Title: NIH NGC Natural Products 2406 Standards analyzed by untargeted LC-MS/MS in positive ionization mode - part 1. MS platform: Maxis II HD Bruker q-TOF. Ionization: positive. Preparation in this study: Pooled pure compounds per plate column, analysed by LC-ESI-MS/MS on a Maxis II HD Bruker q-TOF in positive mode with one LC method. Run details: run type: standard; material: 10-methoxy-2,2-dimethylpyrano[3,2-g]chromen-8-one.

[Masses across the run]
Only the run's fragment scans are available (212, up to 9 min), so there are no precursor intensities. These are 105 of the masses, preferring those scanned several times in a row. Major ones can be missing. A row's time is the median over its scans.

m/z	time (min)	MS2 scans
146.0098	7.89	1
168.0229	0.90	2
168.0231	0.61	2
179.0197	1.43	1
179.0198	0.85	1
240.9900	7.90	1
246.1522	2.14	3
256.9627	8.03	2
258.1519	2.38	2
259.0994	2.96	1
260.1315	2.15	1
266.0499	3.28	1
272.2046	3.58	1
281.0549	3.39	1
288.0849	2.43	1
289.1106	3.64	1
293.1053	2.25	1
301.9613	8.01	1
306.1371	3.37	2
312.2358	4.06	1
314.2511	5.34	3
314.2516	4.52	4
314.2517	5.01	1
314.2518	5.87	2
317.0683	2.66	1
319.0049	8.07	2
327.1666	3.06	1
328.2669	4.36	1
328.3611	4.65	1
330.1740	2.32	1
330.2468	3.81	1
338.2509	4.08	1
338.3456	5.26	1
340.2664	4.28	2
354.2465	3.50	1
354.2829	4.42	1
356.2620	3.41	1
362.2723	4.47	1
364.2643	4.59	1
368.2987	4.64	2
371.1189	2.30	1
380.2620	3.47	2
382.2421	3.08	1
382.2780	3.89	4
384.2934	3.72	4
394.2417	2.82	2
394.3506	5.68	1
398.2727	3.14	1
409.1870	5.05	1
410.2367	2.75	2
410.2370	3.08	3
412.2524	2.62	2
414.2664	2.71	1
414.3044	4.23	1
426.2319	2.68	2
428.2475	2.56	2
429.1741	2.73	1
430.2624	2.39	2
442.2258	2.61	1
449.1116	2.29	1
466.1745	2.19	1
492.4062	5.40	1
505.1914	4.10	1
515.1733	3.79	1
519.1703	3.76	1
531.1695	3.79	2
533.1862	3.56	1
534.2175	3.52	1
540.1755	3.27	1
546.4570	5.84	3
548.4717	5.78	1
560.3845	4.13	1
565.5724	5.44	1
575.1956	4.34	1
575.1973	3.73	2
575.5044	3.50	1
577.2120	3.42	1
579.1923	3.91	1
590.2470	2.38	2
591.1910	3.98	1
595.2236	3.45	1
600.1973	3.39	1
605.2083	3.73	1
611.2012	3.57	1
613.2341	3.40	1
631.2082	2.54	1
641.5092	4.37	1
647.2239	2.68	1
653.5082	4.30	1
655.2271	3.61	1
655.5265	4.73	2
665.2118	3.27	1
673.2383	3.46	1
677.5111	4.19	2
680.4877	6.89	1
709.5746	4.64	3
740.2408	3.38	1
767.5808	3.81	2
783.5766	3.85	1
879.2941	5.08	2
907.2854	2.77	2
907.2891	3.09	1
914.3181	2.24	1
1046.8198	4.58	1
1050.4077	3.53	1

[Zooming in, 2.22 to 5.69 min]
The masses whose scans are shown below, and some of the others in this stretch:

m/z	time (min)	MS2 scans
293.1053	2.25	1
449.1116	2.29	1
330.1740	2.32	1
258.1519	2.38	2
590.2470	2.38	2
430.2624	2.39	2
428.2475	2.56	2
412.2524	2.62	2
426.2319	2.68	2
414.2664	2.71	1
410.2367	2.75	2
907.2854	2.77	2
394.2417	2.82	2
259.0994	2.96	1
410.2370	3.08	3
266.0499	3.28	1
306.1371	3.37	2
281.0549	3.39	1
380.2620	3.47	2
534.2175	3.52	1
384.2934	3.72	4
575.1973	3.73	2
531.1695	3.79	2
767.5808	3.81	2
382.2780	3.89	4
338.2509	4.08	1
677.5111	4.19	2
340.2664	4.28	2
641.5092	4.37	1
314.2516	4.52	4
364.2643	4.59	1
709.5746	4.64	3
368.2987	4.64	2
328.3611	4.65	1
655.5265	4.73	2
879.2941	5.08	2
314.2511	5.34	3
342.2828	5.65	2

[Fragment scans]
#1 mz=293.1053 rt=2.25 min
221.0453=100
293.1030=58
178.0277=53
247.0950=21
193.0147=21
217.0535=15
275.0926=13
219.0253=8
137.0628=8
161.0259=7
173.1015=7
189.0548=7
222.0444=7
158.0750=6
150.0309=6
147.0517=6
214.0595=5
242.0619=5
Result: Tentative composition C15H17O6+.
Assigned peaks:
  293.1030 C15H17O6+ precursor
  275.0926 C15H15O5+ (loss of H2O)
  247.0950 C14H15O4+ (loss of CH2O2)
  221.0453 C11H9O5+ (loss of C4H8O)
  193.0147 C9H5O5+
  189.0548 C11H9O3+

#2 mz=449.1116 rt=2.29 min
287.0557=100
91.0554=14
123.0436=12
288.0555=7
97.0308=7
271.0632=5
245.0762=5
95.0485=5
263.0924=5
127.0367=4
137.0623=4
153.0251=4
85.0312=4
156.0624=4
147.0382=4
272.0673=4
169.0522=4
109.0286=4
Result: Tentative composition C21H21O11+.
Assigned peaks:
  287.0557 C15H11O6+
  263.0924 C14H15O5+
  123.0436 C7H7O2+
  95.0485 C6H7O+
  91.0554 C7H7+

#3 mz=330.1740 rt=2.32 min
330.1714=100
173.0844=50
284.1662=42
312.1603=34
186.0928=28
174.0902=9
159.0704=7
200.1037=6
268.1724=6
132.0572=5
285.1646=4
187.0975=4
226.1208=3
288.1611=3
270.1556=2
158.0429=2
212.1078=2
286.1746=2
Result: Tentative composition C19H24NO4+.
Candidates for C19H23NO4 [M+H]+, with the chance of each:
  Cn1c(CCCCCCCC(=O)C(=O)O)cc(=O)c2ccccc21 (in silico) 0.11
  none of these 0.89
Assigned peaks:
  330.1714 C19H24NO4+ precursor
  312.1603 C19H22NO3+ (loss of H2O)
  288.1611 C17H22NO3+ (loss of C2H2O)
  284.1662 C18H22NO2+ (loss of CH2O2)
  268.1724 C18H22NO+ (loss of CH2O3)
  226.1208 C15H16NO+
  212.1078 C14H14NO+
  186.0928 C12H12NO+
  158.0429 C6H8NO4+

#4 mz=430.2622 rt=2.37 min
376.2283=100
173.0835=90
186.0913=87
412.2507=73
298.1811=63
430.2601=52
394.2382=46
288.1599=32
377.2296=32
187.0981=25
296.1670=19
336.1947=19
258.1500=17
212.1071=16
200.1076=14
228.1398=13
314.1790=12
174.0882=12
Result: Ion C25H36NO5+, likely [M+H]+ of C25H35NO5; structure open.
Candidates for C25H35NO5 [M+H]+, with the chance of each:
  Cn1c(CCCCCC(O)C(O)CC=CCCCCC(=O)O)cc(=O)c2ccccc21 (in silico) 0.15
  none of these 0.85
Assigned peaks:
  430.2601 C25H36NO5+ precursor
  412.2507 C25H34NO4+ (loss of H2O)
  394.2382 C25H32NO3+ (loss of 2 H2O)
  376.2283 C25H30NO2+ (loss of 3 H2O)
  336.1947 C22H26NO2+
  298.1811 C19H24NO2+
  296.1670 C19H22NO2+
  288.1599 C17H22NO3+
  258.1500 C16H20NO2+
  228.1398 C15H18NO+
  212.1071 C14H14NO+
  200.1076 C13H14NO+
  187.0981 C9H15O4+
  186.0913 C12H12NO+

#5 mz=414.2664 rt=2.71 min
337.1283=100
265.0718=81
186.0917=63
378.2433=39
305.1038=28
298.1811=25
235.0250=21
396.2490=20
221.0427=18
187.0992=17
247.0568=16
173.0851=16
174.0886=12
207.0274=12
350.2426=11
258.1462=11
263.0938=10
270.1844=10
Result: Tentative composition C25H36NO4+. This scan alone may not settle the call. Some main peaks are unassigned, so the spectrum may be mixed.

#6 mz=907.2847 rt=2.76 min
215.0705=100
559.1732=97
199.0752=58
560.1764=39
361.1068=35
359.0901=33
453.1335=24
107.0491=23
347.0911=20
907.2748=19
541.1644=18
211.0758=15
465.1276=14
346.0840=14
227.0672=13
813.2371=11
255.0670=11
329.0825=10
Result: Ion C56H43O12+, likely [M+H]+ of C56H42O12; structure open.
Candidates for C56H42O12 [M+H]+, with the chance of each:
  Vitisin C, Oc1ccc(C2Oc3ccc(C=Cc4cc(O)cc5c4C(c4cc(O)cc(O)c4)C(c4ccc(O)cc4)O5)cc3C2c2cc(O)cc3c2C(c2cc(O)cc(O)c2)C(c2ccc(O)cc2)O3)cc1 0.08
  Vitisin A, Oc1ccc(C2Oc3cc(O)cc(C=Cc4ccc(O)c(C5c6cc(O)cc7c6C(c6cc(O)cc(O)c6C5c5ccc(O)cc5)C(c5ccc(O)cc5)O7)c4)c3C2c2cc(O)cc(O)c2)cc1 0.04
  Oc1ccc(C2=C(Cc3ccc(O)c(C4c5cc(O)cc6c5C(c5cc(O)cc(O)c5C4c4ccc(O)cc4)C(c4ccc(O)cc4)O6)c3)c3cc(O)cc(O)c3C2c2cc(O)cc(O)c2)cc1 0.03
  none of these 0.85
Assigned peaks:
  907.2748 C56H43O12+ precursor
  813.2371 C50H37O11+ (loss of C6H6O)
  453.1335 C28H21O6+
  361.1068 C22H17O5+
  359.0901 C22H15O5+
  347.0911 C21H15O5+
  329.0825 C21H13O4+
  255.0670 C15H11O4+
  215.0705 C13H11O3+
  211.0758 C14H11O2+
  199.0752 C13H11O2+
  107.0491 C7H7O+

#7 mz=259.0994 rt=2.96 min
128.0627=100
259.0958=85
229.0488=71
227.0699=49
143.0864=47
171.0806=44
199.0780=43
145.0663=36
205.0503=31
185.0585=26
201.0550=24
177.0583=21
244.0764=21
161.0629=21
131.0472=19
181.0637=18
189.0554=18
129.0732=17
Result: Tentative composition C15H15O4+.
Candidates for C15H14O4 [M+H]+, with the chance of each:
  9-methoxy-8,8-dimethylpyrano[2,3-f]chromen-2-one, COC1=Cc2c(ccc3ccc(=O)oc23)OC1(C)C 0.05
  5-methoxy-2,2-dimethylpyrano[3,2-h]chromen-9-one, COc1cc2ccc(=O)oc2c2c1C=CC(C)(C)O2 0.03
  4-methoxy-8,8-dimethylpyrano[2,3-f]chromen-2-one, COc1cc(=O)oc2c3c(ccc12)OC(C)(C)C=C3 0.03
  none of these 0.89
Assigned peaks:
  259.0958 C15H15O4+ precursor
  229.0488 C13H9O4+ (loss of C2H6)
  227.0699 C14H11O3+ (loss of CH4O)
  205.0503 C11H9O4+ (loss of C4H6)
  201.0550 C12H9O3+ (loss of C3H6O)
  189.0554 C11H9O3+ (loss of C4H6O)
  185.0585 C12H9O2+ (loss of C3H6O2)
  181.0637 C13H9O+ (loss of C2H6O3)
  171.0806 C12H11O+ (loss of C3H4O3)
  145.0663 C10H9O+
  143.0864 C11H11+

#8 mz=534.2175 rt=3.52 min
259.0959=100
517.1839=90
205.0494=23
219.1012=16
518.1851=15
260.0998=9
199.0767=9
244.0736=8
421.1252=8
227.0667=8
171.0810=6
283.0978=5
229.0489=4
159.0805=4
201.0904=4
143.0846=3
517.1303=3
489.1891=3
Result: Tentative composition C30H32NO8+.
Assigned peaks:
  517.1839 C30H29O8+ (loss of NH3)
  421.1252 C24H21O7+
  283.0978 C17H15O4+
  259.0959 C15H15O4+
  229.0489 C13H9O4+
  219.1012 C13H15O3+
  205.0494 C11H9O4+
  199.0767 C13H11O2+
  171.0810 C12H11O+

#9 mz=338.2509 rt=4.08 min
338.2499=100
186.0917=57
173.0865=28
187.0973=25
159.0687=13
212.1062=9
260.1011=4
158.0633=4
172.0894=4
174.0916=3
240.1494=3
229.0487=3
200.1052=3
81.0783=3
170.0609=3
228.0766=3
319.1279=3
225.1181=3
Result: Ion C23H32NO+, likely [M+H]+ of C23H31NO; structure open.
Candidates for C23H31NO [M+H]+, with the chance of each:
  1-methyl-2-[(5E,7Z)-trideca-5,7-dienyl]quinolin-4-one, CCCCCC=CC=CCCCCc1cc(=O)c2ccccc2n1C 0.22
  1-methyl-2-[(4Z,7Z)-trideca-4,7-dienyl]quinolin-4-one, CCCCCC=CCC=CCCCc1cc(=O)c2ccccc2n1C 0.20
  1-methyl-2-tridec-8-ynylquinolin-4-one, CCCCC#CCCCCCCCc1cc(=O)c2ccccc2n1C 0.18
  none of these 0.40
Assigned peaks:
  338.2499 C23H32NO+ precursor
  212.1062 C14H14NO+
  200.1052 C13H14NO+
  186.0917 C12H12NO+
  170.0609 C11H8NO+

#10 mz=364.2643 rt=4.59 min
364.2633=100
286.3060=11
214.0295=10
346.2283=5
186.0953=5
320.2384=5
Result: Tentative composition C23H35NNaO+. This ion alone may not settle the call.

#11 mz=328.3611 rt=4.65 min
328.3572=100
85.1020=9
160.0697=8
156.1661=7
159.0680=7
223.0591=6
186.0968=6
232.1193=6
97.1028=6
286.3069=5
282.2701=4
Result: Tentative composition C21H46NO+. This scan alone may not settle the call.

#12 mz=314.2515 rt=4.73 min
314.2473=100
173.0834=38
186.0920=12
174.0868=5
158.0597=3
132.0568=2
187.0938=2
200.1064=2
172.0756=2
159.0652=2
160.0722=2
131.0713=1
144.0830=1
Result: Tentatively 3-methyl-2-undecyl-1H-quinolin-4-one, CCCCCCCCCCCc1[nH]c2ccccc2c(=O)c1C or a related isomer (C21H31NO, [M+H]+).
Assigned peaks:
  314.2473 C21H32NO+ precursor
  200.1064 C13H14NO+
  186.0920 C12H12NO+
  172.0756 C11H10NO+
  158.0597 C10H8NO+

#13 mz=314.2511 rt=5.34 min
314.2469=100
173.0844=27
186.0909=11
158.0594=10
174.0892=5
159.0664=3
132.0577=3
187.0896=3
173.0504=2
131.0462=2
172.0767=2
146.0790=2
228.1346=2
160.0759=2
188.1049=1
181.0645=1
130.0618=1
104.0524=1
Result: Ion C21H32NO+, likely [M+H]+ of C21H31NO; structure open.
Assigned peaks:
  314.2469 C21H32NO+ precursor
  188.1049 C12H14NO+
  186.0909 C12H12NO+
  172.0767 C11H10NO+
  160.0759 C10H10NO+
  158.0594 C10H8NO+

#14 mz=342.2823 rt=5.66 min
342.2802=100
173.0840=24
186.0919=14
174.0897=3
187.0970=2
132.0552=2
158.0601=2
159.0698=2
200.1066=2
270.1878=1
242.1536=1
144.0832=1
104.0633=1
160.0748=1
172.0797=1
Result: Likely Dihydroevocarpine, CCCCCCCCCCCCCc1cc(=O)c2ccccc2n1C or a close isomer (C23H35NO, [M+H]+).
Candidates for C23H35NO [M+H]+, with the chance of each:
  Dihydroevocarpine, CCCCCCCCCCCCCc1cc(=O)c2ccccc2n1C 0.31
  none of these 0.69
Assigned peaks:
  342.2802 C23H36NO+ precursor
  270.1878 C18H24NO+ (loss of C5H12)
  242.1536 C16H20NO+
  200.1066 C13H14NO+
  186.0919 C12H12NO+
  158.0601 C10H8NO+

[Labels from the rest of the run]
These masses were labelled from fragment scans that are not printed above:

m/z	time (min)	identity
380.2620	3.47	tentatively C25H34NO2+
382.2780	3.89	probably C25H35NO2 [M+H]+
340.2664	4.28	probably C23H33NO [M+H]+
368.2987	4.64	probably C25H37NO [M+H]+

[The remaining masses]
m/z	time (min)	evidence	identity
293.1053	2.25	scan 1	tentatively C15H17O6+
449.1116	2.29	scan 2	tentatively C21H21O11+
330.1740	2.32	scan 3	tentatively C19H24NO4+
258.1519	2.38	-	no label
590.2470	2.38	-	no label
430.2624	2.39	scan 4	probably C25H35NO5 [M+H]+
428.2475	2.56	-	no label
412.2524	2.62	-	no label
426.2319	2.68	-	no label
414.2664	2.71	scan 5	tentatively C25H36NO4+ (the spectrum may be mixed)
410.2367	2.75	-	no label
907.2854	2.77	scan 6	probably C56H42O12 [M+H]+
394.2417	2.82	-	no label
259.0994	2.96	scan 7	tentatively C15H15O4+
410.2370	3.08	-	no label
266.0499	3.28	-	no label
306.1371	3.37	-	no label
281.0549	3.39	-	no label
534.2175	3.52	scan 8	tentatively C30H32NO8+
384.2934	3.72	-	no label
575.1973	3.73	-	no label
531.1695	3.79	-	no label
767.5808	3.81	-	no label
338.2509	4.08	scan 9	probably C23H31NO [M+H]+
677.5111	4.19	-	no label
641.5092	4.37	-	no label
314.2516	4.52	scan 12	tentatively 3-methyl-2-undecyl-1H-quinolin-4-one or an isomer, C21H31NO [M+H]+
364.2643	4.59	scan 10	tentatively C23H35NNaO+
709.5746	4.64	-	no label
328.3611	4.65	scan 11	tentatively C21H46NO+
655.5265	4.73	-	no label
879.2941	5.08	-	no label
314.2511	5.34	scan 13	probably C21H31NO [M+H]+
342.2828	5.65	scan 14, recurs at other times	likely Dihydroevocarpine or an isomer, C23H35NO [M+H]+ (perhaps background, or a peak's tail)